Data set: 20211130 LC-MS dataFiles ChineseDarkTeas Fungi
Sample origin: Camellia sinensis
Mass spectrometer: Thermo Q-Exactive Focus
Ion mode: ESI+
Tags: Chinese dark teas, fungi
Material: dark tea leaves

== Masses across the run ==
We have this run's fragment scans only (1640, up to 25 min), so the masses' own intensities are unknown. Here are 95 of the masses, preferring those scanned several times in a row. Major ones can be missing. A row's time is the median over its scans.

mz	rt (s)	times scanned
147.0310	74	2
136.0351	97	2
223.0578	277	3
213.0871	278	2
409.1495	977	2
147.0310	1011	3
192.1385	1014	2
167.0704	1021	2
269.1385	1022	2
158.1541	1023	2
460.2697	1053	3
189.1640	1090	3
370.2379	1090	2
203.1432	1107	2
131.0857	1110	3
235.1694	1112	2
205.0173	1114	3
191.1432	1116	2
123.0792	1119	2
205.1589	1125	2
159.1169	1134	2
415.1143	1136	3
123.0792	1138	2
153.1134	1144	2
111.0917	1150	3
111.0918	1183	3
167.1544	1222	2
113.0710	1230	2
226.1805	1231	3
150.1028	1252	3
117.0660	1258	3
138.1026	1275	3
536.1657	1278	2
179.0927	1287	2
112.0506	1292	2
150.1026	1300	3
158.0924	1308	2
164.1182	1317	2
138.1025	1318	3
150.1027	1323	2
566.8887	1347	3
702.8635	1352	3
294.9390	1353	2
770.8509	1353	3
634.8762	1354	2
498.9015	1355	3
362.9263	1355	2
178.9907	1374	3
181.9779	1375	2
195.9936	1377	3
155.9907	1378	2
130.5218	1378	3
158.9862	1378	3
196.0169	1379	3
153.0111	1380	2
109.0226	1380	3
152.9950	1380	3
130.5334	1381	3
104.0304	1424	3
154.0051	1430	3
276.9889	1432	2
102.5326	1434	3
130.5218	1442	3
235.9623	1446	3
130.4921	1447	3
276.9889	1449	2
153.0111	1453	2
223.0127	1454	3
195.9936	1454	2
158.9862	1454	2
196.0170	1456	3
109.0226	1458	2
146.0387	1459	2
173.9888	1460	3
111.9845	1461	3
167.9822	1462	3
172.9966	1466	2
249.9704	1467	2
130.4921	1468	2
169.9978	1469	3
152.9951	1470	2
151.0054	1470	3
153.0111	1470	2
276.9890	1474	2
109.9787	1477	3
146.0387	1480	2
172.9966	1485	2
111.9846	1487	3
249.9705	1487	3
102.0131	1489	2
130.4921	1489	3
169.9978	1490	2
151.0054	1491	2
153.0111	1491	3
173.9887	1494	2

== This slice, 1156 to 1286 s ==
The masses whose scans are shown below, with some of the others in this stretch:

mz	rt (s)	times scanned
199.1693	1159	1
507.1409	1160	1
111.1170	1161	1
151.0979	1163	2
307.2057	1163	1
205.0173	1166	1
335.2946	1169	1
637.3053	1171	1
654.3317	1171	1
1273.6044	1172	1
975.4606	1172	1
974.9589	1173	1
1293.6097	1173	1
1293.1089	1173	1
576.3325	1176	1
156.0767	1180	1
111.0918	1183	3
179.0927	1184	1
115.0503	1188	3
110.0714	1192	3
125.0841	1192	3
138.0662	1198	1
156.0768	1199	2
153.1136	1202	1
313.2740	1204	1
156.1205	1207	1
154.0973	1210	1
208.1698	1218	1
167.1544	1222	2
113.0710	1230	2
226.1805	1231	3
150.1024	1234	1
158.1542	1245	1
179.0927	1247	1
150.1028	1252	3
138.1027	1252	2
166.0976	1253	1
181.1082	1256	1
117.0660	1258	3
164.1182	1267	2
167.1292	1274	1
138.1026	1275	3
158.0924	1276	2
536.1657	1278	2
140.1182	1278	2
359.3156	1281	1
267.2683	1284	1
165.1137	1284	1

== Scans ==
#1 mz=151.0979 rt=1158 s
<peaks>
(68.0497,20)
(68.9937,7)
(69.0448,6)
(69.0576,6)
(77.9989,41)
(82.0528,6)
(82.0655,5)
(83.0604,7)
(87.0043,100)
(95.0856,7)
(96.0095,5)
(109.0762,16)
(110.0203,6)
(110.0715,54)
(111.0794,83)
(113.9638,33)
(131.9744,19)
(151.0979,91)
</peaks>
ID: The ion is C7H11N4+. A better scan would help confirm this.

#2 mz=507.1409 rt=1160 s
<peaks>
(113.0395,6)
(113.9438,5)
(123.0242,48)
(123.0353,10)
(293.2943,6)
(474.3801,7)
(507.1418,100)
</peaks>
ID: Ion C32H21F2O4+, likely [M+H]+ of C32H20F2O4; structure open.
Chance of each structure for C32H20F2O4 [M+H]+:
  O=C(c1ccc(F)cc1)c1ccc(Oc2ccc(Oc3ccc(C(=O)c4ccc(F)cc4)cc3)cc2)cc1: 0.17
  O=C(c1ccc(F)cc1)c1ccc(Oc2cccc(Oc3ccc(C(=O)c4ccc(F)cc4)cc3)c2)cc1 (in silico): 0.10
  other: 0.73
Peaks:
  m/z 123.0242 C7H4FO+
  m/z 507.1418 C32H21F2O4+ (precursor)

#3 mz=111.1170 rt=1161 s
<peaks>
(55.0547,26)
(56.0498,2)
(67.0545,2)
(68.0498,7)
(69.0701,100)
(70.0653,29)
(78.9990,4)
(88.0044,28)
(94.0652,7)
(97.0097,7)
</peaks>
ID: Neutral losses: C3H6 to 69.0701, C4H8 to 55.0547. Low-mass fragments fit 69.0701 C5H9+, 55.0547 C4H7+.

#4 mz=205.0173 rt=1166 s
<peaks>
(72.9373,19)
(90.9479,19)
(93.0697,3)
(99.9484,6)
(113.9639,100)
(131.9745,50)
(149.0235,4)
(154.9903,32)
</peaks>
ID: Reads as inorganic or metal-containing ion.

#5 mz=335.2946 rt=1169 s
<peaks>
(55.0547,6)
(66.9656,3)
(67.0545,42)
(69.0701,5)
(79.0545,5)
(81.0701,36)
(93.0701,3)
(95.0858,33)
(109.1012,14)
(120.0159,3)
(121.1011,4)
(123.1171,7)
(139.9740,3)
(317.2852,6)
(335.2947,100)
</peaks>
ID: The ion is C22H39O2+.
Peaks:
  m/z 55.0547 C4H7+
  m/z 67.0545 C5H7+
  m/z 69.0701 C5H9+
  m/z 79.0545 C6H7+
  m/z 81.0701 C6H9+
  m/z 93.0701 C7H9+
  m/z 95.0858 C7H11+
  m/z 109.1012 C8H13+
  m/z 121.1011 C9H13+
  m/z 123.1171 C9H15+
  m/z 317.2852 C22H37O+ loss of H2O
  m/z 335.2947 C22H39O2+ (precursor)

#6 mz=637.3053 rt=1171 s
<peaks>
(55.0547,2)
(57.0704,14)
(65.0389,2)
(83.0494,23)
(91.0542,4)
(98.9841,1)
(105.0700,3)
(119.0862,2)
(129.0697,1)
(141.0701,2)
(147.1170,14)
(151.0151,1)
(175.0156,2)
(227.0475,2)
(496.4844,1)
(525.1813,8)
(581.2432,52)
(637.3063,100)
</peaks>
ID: Tentative composition C33H51O8P2+. This ion alone may not settle the call.
Peaks:
  m/z 57.0704 C4H9+
  m/z 83.0494 C5H7O+
  m/z 91.0542 C7H7+
  m/z 105.0700 C8H9+
  m/z 147.1170 C11H15+
  m/z 525.1813 C25H35O8P2+
  m/z 581.2432 C29H43O8P2+ loss of C4H8
  m/z 637.3063 C33H51O8P2+ (precursor)

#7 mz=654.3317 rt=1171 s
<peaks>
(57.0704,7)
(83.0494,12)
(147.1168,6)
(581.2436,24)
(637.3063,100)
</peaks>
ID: Tentative composition C33H54NO8P2+.
Chance of each structure for C33H50O8P2 [M+NH4]+:
  CC(C)(C)c1ccc(OP2(=O)OCC3(CO2)COP(=O)(Oc2ccc(C(C)(C)C)cc2C(C)(C)C)OC3)c(C(C)(C)C)c1: 0.51
  other: 0.49
Peaks:
  m/z 57.0704 C4H9+
  m/z 83.0494 C5H7O+
  m/z 147.1168 C11H15+
  m/z 581.2436 C29H43O8P2+ loss of C4H11N
  m/z 637.3063 C33H51O8P2+ loss of NH3

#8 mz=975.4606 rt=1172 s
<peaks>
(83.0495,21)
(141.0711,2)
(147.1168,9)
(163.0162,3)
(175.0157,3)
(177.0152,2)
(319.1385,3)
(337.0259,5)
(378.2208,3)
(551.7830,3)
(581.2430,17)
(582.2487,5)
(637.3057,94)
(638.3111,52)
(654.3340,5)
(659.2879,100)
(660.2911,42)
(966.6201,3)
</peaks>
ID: Low-mass fragments fit 147.1168 C11H15+, 83.0495 C5H7O+.

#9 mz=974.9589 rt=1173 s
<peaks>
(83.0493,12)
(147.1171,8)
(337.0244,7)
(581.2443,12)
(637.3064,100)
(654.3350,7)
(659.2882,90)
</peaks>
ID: Low-mass fragments fit 147.1171 C11H15+, 83.0493 C5H7O+.

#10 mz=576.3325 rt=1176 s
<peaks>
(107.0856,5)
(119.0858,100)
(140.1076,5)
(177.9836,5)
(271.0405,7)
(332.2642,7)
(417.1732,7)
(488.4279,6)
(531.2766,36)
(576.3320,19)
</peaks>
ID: Tentative composition C35H46NO6+. A better scan would help confirm this.
Peaks:
  m/z 107.0856 C8H11+
  m/z 119.0858 C9H11+
  m/z 140.1076 C8H14NO+
  m/z 531.2766 C33H39O6+ loss of C2H7N
  m/z 576.3320 C35H46NO6+ (precursor)

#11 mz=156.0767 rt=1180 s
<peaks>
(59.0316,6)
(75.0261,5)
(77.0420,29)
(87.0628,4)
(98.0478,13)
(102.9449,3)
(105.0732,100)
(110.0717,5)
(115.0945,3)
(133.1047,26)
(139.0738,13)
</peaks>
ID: Tentative composition C6H10N3O2+. A better scan would help confirm this. Much of the strong signal is not assigned to this ion.

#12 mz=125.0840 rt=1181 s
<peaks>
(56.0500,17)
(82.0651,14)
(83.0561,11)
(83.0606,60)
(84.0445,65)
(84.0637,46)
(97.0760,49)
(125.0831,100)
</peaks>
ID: Low-mass fragments fit 97.0760 C5H9N2+, 84.0445 C4H6NO+, 83.0606 C4H7N2+, 82.0651 C5H8N+, 56.0500 C3H6N+.

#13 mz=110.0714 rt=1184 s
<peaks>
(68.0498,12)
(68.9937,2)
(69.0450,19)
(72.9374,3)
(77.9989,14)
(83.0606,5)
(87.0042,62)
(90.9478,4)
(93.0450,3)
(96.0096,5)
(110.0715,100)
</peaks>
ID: Tentative composition C5H8N3+.

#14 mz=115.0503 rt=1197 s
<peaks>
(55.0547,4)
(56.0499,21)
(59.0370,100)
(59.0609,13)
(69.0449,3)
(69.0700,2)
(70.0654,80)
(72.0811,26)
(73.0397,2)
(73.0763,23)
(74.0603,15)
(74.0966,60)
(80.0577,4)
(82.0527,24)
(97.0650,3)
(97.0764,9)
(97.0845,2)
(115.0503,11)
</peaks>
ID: Tentative composition C4H7N2O2+.

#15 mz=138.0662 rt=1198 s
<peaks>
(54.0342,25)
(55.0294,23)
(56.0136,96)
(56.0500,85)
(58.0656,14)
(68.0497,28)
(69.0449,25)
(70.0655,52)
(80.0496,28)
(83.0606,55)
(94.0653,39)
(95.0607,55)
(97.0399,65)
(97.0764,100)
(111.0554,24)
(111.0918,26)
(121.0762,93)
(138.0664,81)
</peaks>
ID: The ion is C6H8N3O+.
Peaks:
  m/z 54.0342 C3H4N+ loss of C3H4N2O
  m/z 55.0294 C2H3N2+ loss of C4H5NO
  m/z 56.0136 C2H2NO+ loss of C4H6N2
  m/z 56.0500 C3H6N+ loss of C3H2N2O
  m/z 68.0497 C4H6N+ loss of C2H2N2O
  m/z 69.0449 C3H5N2+ loss of C3H3NO
  m/z 70.0655 C4H8N+ loss of C2N2O
  m/z 80.0496 C5H6N+ loss of CH2N2O
  m/z 83.0606 C4H7N2+ loss of C2HNO
  m/z 95.0607 C5H7N2+ loss of HNCO
  m/z 97.0399 C4H5N2O+ loss of C2H3N
  m/z 111.0554 C5H7N2O+ loss of HCN
  m/z 138.0664 C6H8N3O+ (precursor)

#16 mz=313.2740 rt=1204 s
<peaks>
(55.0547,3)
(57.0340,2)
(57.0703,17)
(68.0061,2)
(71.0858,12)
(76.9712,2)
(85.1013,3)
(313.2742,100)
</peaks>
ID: The ion is C19H37O3+.
Peaks:
  m/z 55.0547 C4H7+
  m/z 57.0340 C3H5O+
  m/z 57.0703 C4H9+
  m/z 71.0858 C5H11+
  m/z 85.1013 C6H13+
  m/z 313.2742 C19H37O3+ (precursor)

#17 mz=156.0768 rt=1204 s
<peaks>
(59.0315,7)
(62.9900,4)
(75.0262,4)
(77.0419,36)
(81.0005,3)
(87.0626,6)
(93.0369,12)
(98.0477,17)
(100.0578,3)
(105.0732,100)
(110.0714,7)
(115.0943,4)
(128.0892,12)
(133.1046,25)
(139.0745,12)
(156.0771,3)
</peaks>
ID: Tentative composition C6H10N3O2+. A better scan would help confirm this. Much of the strong signal is not assigned to this ion.

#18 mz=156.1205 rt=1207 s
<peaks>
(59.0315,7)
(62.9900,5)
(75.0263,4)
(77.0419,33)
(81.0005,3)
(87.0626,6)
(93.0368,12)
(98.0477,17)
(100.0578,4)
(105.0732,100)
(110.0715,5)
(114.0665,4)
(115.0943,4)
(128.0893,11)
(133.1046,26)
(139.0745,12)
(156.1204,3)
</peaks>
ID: Neutral losses: C2H4 to 128.0893.

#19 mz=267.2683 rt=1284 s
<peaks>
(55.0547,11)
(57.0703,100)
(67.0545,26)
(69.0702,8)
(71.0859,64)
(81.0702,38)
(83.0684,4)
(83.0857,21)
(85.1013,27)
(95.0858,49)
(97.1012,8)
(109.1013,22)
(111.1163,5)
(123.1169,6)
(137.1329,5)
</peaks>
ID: The ion is C18H35O+. Class: Fatty Acyls.
Peaks:
  m/z 55.0547 C4H7+
  m/z 57.0703 C4H9+
  m/z 67.0545 C5H7+
  m/z 69.0702 C5H9+
  m/z 71.0859 C5H11+
  m/z 81.0702 C6H9+
  m/z 83.0857 C6H11+
  m/z 85.1013 C6H13+
  m/z 95.0858 C7H11+
  m/z 97.1012 C7H13+
  m/z 109.1013 C8H13+
  m/z 111.1163 C8H15+
  m/z 123.1169 C9H15+
  m/z 137.1329 C10H17+

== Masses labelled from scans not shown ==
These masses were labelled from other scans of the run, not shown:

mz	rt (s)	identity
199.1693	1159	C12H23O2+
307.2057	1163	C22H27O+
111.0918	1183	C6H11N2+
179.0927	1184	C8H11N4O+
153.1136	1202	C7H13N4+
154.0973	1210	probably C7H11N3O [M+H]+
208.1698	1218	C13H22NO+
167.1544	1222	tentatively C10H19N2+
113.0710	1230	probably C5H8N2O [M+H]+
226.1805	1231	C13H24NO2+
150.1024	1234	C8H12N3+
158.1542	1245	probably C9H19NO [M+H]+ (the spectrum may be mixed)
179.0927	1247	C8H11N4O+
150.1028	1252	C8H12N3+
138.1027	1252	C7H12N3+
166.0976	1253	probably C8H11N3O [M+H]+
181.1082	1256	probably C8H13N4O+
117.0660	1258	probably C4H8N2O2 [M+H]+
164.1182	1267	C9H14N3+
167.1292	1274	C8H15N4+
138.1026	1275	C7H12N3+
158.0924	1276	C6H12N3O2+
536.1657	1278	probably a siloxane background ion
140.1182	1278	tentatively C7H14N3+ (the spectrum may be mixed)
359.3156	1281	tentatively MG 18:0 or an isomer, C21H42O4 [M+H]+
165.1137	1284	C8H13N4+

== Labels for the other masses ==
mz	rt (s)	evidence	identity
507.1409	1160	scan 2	probably C32H20F2O4 [M+H]+
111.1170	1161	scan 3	no label
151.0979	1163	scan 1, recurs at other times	probably C7H11N4+ (perhaps background, or a peak's tail)
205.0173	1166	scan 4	probably an inorganic or metal-containing ion
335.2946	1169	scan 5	C22H39O2+
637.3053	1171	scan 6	tentatively C33H51O8P2+
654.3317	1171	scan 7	tentatively C33H54NO8P2+
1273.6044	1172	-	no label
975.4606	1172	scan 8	no label
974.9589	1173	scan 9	no label
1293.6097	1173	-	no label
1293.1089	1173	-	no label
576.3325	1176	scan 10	tentatively C35H46NO6+
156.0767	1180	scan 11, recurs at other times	tentatively C6H10N3O2+ (the spectrum may be mixed) (perhaps background, or a peak's tail)
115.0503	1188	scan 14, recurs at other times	tentatively C4H7N2O2+ (perhaps background, or a peak's tail)
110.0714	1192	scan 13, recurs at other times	tentatively C5H8N3+ (perhaps background, or a peak's tail)
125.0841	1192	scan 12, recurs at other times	no label (perhaps background, or a peak's tail)
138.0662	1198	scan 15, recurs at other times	C6H8N3O+ (perhaps background, or a peak's tail)
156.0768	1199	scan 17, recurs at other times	tentatively C6H10N3O2+ (the spectrum may be mixed) (perhaps background, or a peak's tail)
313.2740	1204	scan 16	C19H37O3+
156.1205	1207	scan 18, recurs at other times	no label (perhaps background, or a peak's tail)
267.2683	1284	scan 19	C18H35O+